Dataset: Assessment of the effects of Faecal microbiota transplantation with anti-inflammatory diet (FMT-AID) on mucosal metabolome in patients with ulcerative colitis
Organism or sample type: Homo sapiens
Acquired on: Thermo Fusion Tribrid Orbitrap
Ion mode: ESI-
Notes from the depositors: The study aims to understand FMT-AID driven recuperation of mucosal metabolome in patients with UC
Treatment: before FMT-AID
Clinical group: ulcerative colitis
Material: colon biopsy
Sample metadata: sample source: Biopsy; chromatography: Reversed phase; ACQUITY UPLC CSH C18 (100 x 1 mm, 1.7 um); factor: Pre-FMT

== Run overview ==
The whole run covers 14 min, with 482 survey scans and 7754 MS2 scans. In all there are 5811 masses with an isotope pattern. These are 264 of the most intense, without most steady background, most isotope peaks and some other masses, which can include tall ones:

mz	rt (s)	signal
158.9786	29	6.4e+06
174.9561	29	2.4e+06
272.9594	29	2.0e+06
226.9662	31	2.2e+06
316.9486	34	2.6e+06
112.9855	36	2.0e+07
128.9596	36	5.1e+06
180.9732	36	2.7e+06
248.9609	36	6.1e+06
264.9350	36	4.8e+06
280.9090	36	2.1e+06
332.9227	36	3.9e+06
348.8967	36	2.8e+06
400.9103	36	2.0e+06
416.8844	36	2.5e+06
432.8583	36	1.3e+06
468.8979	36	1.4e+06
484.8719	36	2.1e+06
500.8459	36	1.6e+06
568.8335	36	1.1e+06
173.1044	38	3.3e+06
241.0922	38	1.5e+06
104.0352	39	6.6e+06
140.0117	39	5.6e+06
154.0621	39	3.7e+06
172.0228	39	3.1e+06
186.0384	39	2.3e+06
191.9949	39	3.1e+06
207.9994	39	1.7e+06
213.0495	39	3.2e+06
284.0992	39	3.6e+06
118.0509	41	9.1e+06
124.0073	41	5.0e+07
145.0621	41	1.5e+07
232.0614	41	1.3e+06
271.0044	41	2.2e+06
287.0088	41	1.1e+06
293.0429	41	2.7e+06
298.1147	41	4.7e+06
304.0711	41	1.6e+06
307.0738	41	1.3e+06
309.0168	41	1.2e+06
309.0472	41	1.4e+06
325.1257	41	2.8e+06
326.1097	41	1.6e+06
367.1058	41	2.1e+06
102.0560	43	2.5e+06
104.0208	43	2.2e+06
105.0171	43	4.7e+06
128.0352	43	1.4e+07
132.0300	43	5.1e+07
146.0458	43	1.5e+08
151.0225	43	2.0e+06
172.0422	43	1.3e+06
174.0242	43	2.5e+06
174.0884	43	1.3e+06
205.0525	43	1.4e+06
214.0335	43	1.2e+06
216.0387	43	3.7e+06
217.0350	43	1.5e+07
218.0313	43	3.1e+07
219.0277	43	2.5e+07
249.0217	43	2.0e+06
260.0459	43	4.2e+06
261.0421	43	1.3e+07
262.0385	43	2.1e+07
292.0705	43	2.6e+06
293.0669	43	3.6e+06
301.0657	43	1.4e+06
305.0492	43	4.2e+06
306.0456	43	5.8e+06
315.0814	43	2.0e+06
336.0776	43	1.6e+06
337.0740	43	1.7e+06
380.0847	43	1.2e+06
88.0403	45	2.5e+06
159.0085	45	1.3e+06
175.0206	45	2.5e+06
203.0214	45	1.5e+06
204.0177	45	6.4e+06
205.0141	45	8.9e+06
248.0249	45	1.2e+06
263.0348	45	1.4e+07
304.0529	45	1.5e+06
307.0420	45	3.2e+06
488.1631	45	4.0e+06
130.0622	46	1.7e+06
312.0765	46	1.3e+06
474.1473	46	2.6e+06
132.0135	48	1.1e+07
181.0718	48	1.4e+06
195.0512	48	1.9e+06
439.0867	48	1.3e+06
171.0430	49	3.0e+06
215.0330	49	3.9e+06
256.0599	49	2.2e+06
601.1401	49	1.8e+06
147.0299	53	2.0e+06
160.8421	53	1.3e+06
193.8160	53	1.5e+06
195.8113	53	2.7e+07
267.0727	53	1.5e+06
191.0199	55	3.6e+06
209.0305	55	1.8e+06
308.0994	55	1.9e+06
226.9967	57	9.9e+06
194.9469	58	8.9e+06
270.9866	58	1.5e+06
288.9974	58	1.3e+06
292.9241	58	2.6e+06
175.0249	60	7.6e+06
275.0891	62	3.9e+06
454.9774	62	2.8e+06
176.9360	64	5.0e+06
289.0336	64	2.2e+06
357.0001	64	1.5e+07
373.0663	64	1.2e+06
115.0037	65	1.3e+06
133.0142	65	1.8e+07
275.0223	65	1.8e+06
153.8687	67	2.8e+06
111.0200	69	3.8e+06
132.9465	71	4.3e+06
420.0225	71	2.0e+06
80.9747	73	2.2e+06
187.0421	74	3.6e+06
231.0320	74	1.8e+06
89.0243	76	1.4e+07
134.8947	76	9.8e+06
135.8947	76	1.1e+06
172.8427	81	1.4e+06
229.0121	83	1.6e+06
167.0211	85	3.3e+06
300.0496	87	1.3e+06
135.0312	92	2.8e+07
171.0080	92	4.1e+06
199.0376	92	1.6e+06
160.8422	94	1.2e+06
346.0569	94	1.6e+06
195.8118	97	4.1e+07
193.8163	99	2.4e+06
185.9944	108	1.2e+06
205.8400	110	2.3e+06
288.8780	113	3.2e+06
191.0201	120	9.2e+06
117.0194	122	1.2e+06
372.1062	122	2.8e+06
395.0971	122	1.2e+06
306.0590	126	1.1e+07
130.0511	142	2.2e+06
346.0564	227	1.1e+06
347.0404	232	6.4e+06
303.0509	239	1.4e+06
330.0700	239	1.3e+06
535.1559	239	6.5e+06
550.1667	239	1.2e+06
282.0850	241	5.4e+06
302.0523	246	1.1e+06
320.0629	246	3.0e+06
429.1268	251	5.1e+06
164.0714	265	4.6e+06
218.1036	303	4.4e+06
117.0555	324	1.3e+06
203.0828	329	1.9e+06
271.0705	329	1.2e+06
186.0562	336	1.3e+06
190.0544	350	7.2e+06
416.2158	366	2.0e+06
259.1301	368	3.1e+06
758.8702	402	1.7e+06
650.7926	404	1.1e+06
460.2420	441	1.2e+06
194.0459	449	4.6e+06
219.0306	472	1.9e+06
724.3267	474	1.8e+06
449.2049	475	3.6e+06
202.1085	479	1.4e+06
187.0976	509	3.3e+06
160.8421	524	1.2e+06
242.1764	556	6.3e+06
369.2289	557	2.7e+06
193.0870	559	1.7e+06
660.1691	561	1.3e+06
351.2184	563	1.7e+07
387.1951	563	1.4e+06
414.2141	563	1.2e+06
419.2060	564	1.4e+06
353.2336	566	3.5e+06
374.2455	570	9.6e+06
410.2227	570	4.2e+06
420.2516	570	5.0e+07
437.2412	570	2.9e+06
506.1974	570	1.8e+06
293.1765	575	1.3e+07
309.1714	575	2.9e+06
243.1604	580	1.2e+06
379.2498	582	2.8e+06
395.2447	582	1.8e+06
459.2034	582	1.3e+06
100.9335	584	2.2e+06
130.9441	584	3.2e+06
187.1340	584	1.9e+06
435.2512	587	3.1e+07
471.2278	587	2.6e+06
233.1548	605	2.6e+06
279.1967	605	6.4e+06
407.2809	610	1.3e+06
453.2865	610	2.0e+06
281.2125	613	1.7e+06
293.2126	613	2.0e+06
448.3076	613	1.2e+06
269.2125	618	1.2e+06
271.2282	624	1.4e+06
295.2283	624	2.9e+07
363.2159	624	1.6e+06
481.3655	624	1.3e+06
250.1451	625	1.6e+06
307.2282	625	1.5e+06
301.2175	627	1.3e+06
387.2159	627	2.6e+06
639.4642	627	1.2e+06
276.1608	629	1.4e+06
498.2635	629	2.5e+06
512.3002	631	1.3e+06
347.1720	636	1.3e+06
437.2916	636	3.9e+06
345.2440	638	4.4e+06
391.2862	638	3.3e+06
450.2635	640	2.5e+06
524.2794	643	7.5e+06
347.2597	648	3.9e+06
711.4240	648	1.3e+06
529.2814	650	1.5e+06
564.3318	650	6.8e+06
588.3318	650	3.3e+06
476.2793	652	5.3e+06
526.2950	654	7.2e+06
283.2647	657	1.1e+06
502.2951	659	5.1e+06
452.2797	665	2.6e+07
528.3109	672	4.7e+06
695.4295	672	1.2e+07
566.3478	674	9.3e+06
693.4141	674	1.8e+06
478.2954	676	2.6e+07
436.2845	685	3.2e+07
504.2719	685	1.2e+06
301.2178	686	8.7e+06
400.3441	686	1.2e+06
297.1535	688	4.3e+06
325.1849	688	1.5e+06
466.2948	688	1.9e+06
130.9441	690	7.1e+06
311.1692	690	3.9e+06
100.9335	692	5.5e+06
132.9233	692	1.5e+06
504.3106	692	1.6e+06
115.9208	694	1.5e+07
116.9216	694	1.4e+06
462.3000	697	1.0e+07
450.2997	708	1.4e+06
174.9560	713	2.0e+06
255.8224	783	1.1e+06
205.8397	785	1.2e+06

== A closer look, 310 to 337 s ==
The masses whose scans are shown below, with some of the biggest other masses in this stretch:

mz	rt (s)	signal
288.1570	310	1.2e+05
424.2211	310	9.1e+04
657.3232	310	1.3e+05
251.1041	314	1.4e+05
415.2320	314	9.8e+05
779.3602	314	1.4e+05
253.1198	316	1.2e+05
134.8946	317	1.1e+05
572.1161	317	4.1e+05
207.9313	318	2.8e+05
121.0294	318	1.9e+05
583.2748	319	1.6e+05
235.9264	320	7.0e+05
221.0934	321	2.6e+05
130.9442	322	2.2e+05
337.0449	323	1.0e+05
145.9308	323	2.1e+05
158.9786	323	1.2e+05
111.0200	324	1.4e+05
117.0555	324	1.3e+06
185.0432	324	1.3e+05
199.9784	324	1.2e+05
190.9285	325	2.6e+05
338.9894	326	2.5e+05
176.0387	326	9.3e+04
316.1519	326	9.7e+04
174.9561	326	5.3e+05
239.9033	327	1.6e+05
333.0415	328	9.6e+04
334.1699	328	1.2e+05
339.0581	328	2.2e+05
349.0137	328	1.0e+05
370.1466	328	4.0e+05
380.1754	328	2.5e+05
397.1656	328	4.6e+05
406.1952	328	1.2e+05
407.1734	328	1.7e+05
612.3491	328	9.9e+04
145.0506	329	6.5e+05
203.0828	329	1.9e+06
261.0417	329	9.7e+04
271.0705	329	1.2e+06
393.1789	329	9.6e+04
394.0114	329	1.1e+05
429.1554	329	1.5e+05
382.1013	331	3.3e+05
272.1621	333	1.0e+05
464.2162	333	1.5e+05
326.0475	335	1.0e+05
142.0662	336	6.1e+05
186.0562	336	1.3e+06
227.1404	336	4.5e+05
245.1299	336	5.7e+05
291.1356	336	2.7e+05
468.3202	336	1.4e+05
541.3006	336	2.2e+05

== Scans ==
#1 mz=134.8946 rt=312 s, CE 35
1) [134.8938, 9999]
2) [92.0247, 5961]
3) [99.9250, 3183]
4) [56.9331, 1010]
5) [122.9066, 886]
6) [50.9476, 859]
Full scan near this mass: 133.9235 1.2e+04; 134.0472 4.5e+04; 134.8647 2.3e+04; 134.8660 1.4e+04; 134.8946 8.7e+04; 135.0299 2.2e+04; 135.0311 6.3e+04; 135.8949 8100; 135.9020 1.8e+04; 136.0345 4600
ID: Reads as inorganic or metal-containing ion. This scan alone may not settle the call. The spectrum may be mixed.

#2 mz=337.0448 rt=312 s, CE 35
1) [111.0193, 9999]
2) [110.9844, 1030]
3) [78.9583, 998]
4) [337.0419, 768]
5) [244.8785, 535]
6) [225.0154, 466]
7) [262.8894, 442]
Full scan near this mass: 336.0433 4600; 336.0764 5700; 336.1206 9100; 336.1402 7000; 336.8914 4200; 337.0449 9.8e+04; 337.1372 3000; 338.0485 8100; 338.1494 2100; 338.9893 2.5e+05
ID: Tentatively COP(=O)(O)OCC1OC(n2ccc(=O)[nH]c2=O)C(O)C1O (C10H15N2O9P, [M-H]-).
Peaks:
78.9583 = O3P-
110.9844 = CH4O4P-
111.0193 = C4H3N2O2-
225.0154 = C6H10O7P-
337.0419 = C10H14N2O9P- (precursor)
Chance of each structure for C10H15N2O9P [M-H]-:
0.65 COP(=O)(O)OCC1OC(n2ccc(=O)[nH]c2=O)C(O)C1O
0.35 none of these

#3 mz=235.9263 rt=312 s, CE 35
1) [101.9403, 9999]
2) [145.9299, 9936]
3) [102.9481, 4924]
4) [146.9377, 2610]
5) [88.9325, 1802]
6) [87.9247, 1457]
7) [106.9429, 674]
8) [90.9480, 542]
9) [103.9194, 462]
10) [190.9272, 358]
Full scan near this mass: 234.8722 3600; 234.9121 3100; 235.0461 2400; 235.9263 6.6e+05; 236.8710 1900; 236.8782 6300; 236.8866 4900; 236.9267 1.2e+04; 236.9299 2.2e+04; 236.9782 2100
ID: Reads as inorganic or metal-containing ion.

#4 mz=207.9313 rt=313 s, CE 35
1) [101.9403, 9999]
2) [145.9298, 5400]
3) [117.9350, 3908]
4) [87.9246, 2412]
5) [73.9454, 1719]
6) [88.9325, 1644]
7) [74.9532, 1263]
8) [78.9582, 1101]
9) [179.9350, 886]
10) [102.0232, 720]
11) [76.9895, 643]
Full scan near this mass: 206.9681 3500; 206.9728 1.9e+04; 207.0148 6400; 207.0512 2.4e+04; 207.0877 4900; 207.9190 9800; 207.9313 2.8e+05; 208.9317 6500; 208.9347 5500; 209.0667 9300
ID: Reads as inorganic or metal-containing ion.

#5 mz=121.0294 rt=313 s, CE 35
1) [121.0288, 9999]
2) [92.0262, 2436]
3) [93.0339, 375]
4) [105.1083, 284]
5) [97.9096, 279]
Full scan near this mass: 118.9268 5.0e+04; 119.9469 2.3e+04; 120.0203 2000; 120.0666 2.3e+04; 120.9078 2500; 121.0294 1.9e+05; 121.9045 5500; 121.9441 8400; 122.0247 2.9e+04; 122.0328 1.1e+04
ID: [M-H]- of C7H6O2; a weak lead is 4-hydroxybenzaldehyde, O=Cc1ccc(O)cc1 or something close to it. Likely class: Organooxygen compounds.
Peaks:
92.0262 = C6H4O-•
93.0339 = C6H5O-
121.0288 = C7H5O2- (precursor)
Chance of each structure for C7H6O2 [M-H]-:
0.47 4-hydroxybenzaldehyde, O=Cc1ccc(O)cc1
0.17 3-Hydroxybenzaldehyde, O=Cc1cccc(O)c1
0.13 2-Hydroxybenzaldehyde, O=Cc1ccccc1O
0.23 none of these

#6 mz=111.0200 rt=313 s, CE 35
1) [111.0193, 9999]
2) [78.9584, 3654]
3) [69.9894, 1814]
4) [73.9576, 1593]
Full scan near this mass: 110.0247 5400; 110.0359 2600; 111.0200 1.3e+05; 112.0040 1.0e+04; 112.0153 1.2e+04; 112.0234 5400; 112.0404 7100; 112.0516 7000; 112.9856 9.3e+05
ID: Best ion formula, uncertain: C4H3N2O2-.

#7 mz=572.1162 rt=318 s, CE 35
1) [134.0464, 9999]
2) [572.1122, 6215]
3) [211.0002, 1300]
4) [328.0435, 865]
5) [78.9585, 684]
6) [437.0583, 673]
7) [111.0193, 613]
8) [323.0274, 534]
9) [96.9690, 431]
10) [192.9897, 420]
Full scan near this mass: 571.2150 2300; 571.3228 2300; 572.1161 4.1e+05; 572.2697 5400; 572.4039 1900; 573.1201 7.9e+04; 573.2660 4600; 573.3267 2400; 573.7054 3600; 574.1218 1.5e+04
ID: Likely formula C19H24N7O12P ([M-H]-, ion C19H23N7O12P-).
Peaks:
78.9585 = O3P-
96.9690 = H2O4P-
111.0193 = C4H3N2O2-
134.0464 = C5H4N5-
192.9897 = C5H6O6P-
211.0002 = C5H8O7P-
572.1122 = C19H23N7O12P- (precursor)
Chance of each structure for C19H24N7O12P [M-H]-:
0.48 Nc1ncnc2c1ncn2C1OC(CO)C(OP(=O)(O)OCC2OC(n3ccc(=O)[nH]c3=O)C(O)C2O)C1O
0.15 Uridylyladenosine, Nc1ncnc2c1ncn2C1OC(COP(=O)(O)OC2C(CO)OC(n3ccc(=O)[nH]c3=O)C2O)C(O)C1O
0.07 Nc1ncnc2c1ncn2C1OC(CO)C(O)C1OP(=O)(O)OCC1OC(n2ccc(=O)[nH]c2=O)C(O)C1O
0.05 Nc1ncnc2c1ncn2C1OC(COP(=O)(O)OC2C(O)C(CO)OC2n2ccc(O)nc2=O)C(O)C1O
0.25 none of these

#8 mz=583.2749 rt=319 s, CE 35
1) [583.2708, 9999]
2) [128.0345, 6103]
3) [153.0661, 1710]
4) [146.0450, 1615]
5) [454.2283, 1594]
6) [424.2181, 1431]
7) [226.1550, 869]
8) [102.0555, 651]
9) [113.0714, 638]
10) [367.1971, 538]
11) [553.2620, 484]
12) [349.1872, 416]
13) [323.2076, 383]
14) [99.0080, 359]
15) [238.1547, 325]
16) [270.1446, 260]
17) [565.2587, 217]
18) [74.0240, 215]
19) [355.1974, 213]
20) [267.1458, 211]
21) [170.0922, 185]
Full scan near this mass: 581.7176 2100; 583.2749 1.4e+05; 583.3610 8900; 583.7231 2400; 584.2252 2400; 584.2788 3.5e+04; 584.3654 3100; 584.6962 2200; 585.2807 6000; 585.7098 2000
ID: Likely formula C25H40N6O10 ([M-H]-, ion C25H39N6O10-). Likely class: Polypeptides.
Peaks:
99.0080 = C4H3O3-
102.0555 = C4H8NO2-
113.0714 = C5H9N2O-
128.0345 = C5H6NO3-
146.0450 = C5H8NO4-
153.0661 = C7H9N2O2-
226.1550 = C11H20N3O2-
238.1547 = C12H20N3O2-
270.1446 = C12H20N3O4-
323.2076 = C16H27N4O3-
367.1971 = C17H27N4O5-
454.2283 = C20H32N5O7-
583.2708 = C25H39N6O10- (precursor)

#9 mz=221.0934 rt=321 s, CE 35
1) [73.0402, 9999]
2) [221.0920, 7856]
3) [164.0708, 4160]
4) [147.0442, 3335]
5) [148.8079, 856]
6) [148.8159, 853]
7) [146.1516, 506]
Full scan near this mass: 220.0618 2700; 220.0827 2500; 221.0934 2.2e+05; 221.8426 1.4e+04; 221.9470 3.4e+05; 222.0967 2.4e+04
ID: Composition C11H13N2O3-; not identified further. Likely class: Carboxylic acids and derivatives.
Peaks:
73.0402 = C2H5N2O-
147.0442 = C9H7O2-
164.0708 = C9H10NO2-
221.0920 = C11H13N2O3- (precursor)

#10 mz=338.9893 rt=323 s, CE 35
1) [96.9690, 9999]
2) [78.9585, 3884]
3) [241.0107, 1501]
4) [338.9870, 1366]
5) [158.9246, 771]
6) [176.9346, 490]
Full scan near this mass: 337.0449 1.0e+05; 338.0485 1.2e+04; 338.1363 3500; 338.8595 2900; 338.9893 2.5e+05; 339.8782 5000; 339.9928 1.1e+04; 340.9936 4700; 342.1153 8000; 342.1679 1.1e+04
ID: Likely formula C6H14O12P2 ([M-H]-, ion C6H13O12P2-). Likely class: Organooxygen compounds.
Peaks:
78.9585 = O3P-
96.9690 = H2O4P-
241.0107 = C6H10O8P-
338.9870 = C6H13O12P2- (precursor)

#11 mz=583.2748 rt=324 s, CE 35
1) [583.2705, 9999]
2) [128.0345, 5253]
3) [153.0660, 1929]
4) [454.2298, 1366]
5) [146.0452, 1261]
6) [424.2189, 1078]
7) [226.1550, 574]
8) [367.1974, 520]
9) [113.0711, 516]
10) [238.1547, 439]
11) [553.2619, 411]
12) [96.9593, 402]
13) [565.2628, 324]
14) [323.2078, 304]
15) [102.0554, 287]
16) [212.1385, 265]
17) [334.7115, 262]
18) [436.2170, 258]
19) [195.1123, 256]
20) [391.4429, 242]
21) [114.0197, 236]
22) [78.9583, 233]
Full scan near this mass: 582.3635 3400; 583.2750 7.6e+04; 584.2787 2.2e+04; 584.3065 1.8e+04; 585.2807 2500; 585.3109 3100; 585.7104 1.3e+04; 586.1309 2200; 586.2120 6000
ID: Likely formula C25H40N6O10 ([M-H]-, ion C25H39N6O10-). Likely class: Polypeptides.
Peaks:
102.0554 = C4H8NO2-
113.0711 = C5H9N2O-
114.0197 = C4H4NO3-
128.0345 = C5H6NO3-
146.0452 = C5H8NO4-
153.0660 = C7H9N2O2-
195.1123 = C10H15N2O2-
212.1385 = C10H18N3O2-
226.1550 = C11H20N3O2-
238.1547 = C12H20N3O2-
323.2078 = C16H27N4O3-
367.1974 = C17H27N4O5-
553.2619 = C24H37N6O9-
583.2705 = C25H39N6O10- (precursor)

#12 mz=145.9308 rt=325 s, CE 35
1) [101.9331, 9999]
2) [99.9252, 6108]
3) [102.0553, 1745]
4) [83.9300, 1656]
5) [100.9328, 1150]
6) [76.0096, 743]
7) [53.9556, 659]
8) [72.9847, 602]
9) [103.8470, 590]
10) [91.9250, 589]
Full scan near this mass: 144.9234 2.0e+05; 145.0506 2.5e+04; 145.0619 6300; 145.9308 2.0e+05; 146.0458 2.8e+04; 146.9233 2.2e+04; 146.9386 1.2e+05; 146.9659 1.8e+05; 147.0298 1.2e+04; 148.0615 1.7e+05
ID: Reads as inorganic or metal-containing ion.

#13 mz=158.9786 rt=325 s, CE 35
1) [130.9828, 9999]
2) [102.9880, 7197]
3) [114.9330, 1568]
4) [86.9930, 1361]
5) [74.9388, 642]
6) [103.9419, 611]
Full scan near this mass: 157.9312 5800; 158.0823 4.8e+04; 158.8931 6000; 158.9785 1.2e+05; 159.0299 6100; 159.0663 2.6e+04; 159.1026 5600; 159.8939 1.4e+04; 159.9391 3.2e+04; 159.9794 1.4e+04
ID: Reads as magnesium adduct ion (MgC3H3O6-).

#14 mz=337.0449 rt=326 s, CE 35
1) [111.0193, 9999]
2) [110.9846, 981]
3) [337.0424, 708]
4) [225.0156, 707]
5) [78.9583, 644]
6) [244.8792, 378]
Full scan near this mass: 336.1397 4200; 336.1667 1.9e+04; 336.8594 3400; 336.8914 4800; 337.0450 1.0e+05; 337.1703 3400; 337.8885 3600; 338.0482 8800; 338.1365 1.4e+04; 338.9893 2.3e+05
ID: Tentatively COP(=O)(O)OCC1OC(n2ccc(=O)[nH]c2=O)C(O)C1O (C10H15N2O9P, [M-H]-). Likely class: Pyrimidine nucleotides.
Peaks:
78.9583 = O3P-
110.9846 = CH4O4P-
111.0193 = C4H3N2O2-
225.0156 = C6H10O7P-
337.0424 = C10H14N2O9P- (precursor)
Chance of each structure for C10H15N2O9P [M-H]-:
0.66 COP(=O)(O)OCC1OC(n2ccc(=O)[nH]c2=O)C(O)C1O
0.34 none of these

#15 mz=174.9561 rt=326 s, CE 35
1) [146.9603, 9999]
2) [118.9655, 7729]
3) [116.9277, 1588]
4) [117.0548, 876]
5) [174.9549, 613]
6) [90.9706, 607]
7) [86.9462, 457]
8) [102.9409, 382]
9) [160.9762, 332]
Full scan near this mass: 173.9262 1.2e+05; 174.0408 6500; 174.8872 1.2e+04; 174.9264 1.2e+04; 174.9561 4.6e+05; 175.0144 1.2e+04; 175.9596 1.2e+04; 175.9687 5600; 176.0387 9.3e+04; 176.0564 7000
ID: Reads as calcium adduct ion (CaC3H3O6-).

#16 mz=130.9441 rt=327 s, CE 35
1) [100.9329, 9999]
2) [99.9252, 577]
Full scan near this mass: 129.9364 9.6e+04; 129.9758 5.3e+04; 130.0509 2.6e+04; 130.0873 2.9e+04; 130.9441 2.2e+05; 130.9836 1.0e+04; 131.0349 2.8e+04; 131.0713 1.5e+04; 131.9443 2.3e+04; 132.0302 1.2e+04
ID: Reads as inorganic or metal-containing ion.

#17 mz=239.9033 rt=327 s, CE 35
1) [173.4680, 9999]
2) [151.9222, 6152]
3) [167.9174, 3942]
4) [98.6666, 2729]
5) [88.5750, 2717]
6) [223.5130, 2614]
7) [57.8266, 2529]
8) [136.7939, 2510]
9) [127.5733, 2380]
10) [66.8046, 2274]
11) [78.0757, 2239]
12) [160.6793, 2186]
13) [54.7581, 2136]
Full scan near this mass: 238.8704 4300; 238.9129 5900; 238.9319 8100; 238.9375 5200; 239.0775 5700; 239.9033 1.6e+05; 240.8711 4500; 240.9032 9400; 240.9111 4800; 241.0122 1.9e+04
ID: Reads as inorganic or metal-containing ion. This scan alone may not settle the call.

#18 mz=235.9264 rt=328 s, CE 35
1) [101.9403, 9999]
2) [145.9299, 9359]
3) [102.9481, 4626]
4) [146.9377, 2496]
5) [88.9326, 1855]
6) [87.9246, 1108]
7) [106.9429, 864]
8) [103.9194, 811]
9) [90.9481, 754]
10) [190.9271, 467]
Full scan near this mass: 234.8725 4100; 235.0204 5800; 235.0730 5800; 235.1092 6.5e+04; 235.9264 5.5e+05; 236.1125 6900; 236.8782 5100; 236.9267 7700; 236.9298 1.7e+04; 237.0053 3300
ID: Reads as inorganic or metal-containing ion.

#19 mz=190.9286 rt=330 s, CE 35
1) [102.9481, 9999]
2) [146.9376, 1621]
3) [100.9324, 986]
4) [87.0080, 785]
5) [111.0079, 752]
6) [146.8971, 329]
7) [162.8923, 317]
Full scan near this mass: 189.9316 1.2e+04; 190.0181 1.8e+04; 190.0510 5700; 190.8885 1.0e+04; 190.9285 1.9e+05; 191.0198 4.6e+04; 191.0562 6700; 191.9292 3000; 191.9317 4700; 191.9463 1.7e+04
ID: Reads as inorganic or metal-containing ion.

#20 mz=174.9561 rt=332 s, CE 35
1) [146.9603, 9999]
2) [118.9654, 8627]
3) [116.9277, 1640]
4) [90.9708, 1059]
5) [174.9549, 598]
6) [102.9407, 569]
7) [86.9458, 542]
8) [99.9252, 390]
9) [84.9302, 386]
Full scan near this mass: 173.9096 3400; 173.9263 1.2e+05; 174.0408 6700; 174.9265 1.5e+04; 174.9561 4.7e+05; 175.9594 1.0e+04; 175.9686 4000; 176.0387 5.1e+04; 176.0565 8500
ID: Reads as calcium adduct ion (CaC3H3O6-).

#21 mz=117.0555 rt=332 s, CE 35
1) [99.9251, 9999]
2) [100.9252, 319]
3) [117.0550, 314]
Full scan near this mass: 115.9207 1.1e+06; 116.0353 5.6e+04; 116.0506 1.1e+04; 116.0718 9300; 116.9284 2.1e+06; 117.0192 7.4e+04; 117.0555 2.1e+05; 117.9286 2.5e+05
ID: Composition C5H9O3-; not identified further. This scan alone may not settle the call. The spectrum may be mixed.

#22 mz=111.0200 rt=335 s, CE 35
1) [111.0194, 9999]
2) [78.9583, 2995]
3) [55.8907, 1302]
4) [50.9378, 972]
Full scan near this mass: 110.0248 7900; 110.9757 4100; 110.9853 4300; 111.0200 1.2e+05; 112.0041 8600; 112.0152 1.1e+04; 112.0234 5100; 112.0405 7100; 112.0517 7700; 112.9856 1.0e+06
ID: Best ion formula, uncertain: C4H3N2O2-.

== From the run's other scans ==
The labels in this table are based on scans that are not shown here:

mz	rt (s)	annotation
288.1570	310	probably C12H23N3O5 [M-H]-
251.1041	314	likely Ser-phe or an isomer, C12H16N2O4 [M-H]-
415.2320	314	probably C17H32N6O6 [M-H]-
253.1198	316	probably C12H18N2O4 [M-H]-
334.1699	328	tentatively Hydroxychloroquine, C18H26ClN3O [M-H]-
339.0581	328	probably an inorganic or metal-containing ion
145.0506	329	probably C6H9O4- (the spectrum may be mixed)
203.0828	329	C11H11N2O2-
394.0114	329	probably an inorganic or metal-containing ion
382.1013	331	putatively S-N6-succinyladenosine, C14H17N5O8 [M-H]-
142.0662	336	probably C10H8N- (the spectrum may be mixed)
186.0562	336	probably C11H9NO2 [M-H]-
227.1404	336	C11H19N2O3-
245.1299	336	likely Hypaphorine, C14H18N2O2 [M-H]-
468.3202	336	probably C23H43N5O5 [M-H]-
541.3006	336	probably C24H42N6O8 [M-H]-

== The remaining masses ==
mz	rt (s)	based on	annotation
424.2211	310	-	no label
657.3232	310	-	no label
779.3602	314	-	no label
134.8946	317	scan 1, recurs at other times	probably an inorganic or metal-containing ion (perhaps background, or a peak's tail)
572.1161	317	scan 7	probably C19H24N7O12P [M-H]-
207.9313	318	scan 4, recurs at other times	probably an inorganic or metal-containing ion (perhaps background, or a peak's tail)
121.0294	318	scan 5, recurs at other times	tentatively 4-hydroxybenzaldehyde or an isomer, C7H6O2 [M-H]- (perhaps background, or a peak's tail)
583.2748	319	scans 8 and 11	probably C25H40N6O10 [M-H]-
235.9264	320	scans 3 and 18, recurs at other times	probably an inorganic or metal-containing ion (perhaps background, or a peak's tail)
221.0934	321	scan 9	C11H13N2O3-
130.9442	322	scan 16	probably an inorganic or metal-containing ion
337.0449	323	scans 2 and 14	tentatively COP(=O)(O)OCC1OC(n2ccc(=O)[nH]c2=O)C(O)C1O, C10H15N2O9P [M-H]-
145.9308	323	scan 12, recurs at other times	probably an inorganic or metal-containing ion (perhaps background, or a peak's tail)
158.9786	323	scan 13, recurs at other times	probably a magnesium adduct ion (perhaps background, or a peak's tail)
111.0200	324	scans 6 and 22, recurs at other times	tentatively C4H3N2O2- (perhaps background, or a peak's tail)
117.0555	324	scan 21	probably C5H9O3- (the spectrum may be mixed)
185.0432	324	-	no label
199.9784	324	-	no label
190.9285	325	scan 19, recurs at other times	probably an inorganic or metal-containing ion (perhaps background, or a peak's tail)
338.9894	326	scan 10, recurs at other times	probably C6H14O12P2 [M-H]- (perhaps background, or a peak's tail)
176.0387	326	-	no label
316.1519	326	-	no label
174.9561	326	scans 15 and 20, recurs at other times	probably a calcium adduct ion (perhaps background, or a peak's tail)
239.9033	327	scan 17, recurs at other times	probably an inorganic or metal-containing ion (perhaps background, or a peak's tail)
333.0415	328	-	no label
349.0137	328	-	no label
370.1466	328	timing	probably [M+Cl]- of the molecule that gives 334.1699 (tentatively Hydroxychloroquine)
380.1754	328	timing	probably [M+HCOO]- of the molecule that gives 334.1699 (tentatively Hydroxychloroquine)
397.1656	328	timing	probably [M+NO3]- of the molecule that gives 334.1699 (tentatively Hydroxychloroquine)
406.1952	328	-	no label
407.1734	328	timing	probably [2M-H]- of the molecule that gives 203.0828 (C11H12N2O2)
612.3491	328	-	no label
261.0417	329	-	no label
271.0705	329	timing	probably [M-H+HCOONa]- of the molecule that gives 203.0828 (C11H12N2O2)
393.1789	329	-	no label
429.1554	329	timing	probably [2M+Na-2H]- of the molecule that gives 203.0828 (C11H12N2O2)
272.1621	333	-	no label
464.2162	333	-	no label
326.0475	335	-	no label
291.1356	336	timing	probably [M+HCOO]- of the molecule that gives 245.1299 (likely Hypaphorine)

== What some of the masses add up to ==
- At 328 s, 4 masses probably come from one molecule, tentatively Hydroxychloroquine (C18H26ClN3O): 334.1699 [M-H]-, 380.1754 [M+HCOO]-, 370.1466 [M+Cl]- and 397.1656 [M+NO3]-.
- At 329 s, 4 masses probably come from one molecule, C11H12N2O2: 203.0828 [M-H]-, 271.0705 [M-H+HCOONa]-, 407.1734 [2M-H]- and 429.1554 [2M+Na-2H]-.
- At 336 s, 2 masses probably come from one molecule, likely Hypaphorine (C14H18N2O2): 245.1299 [M-H]- and 291.1356 [M+HCOO]-.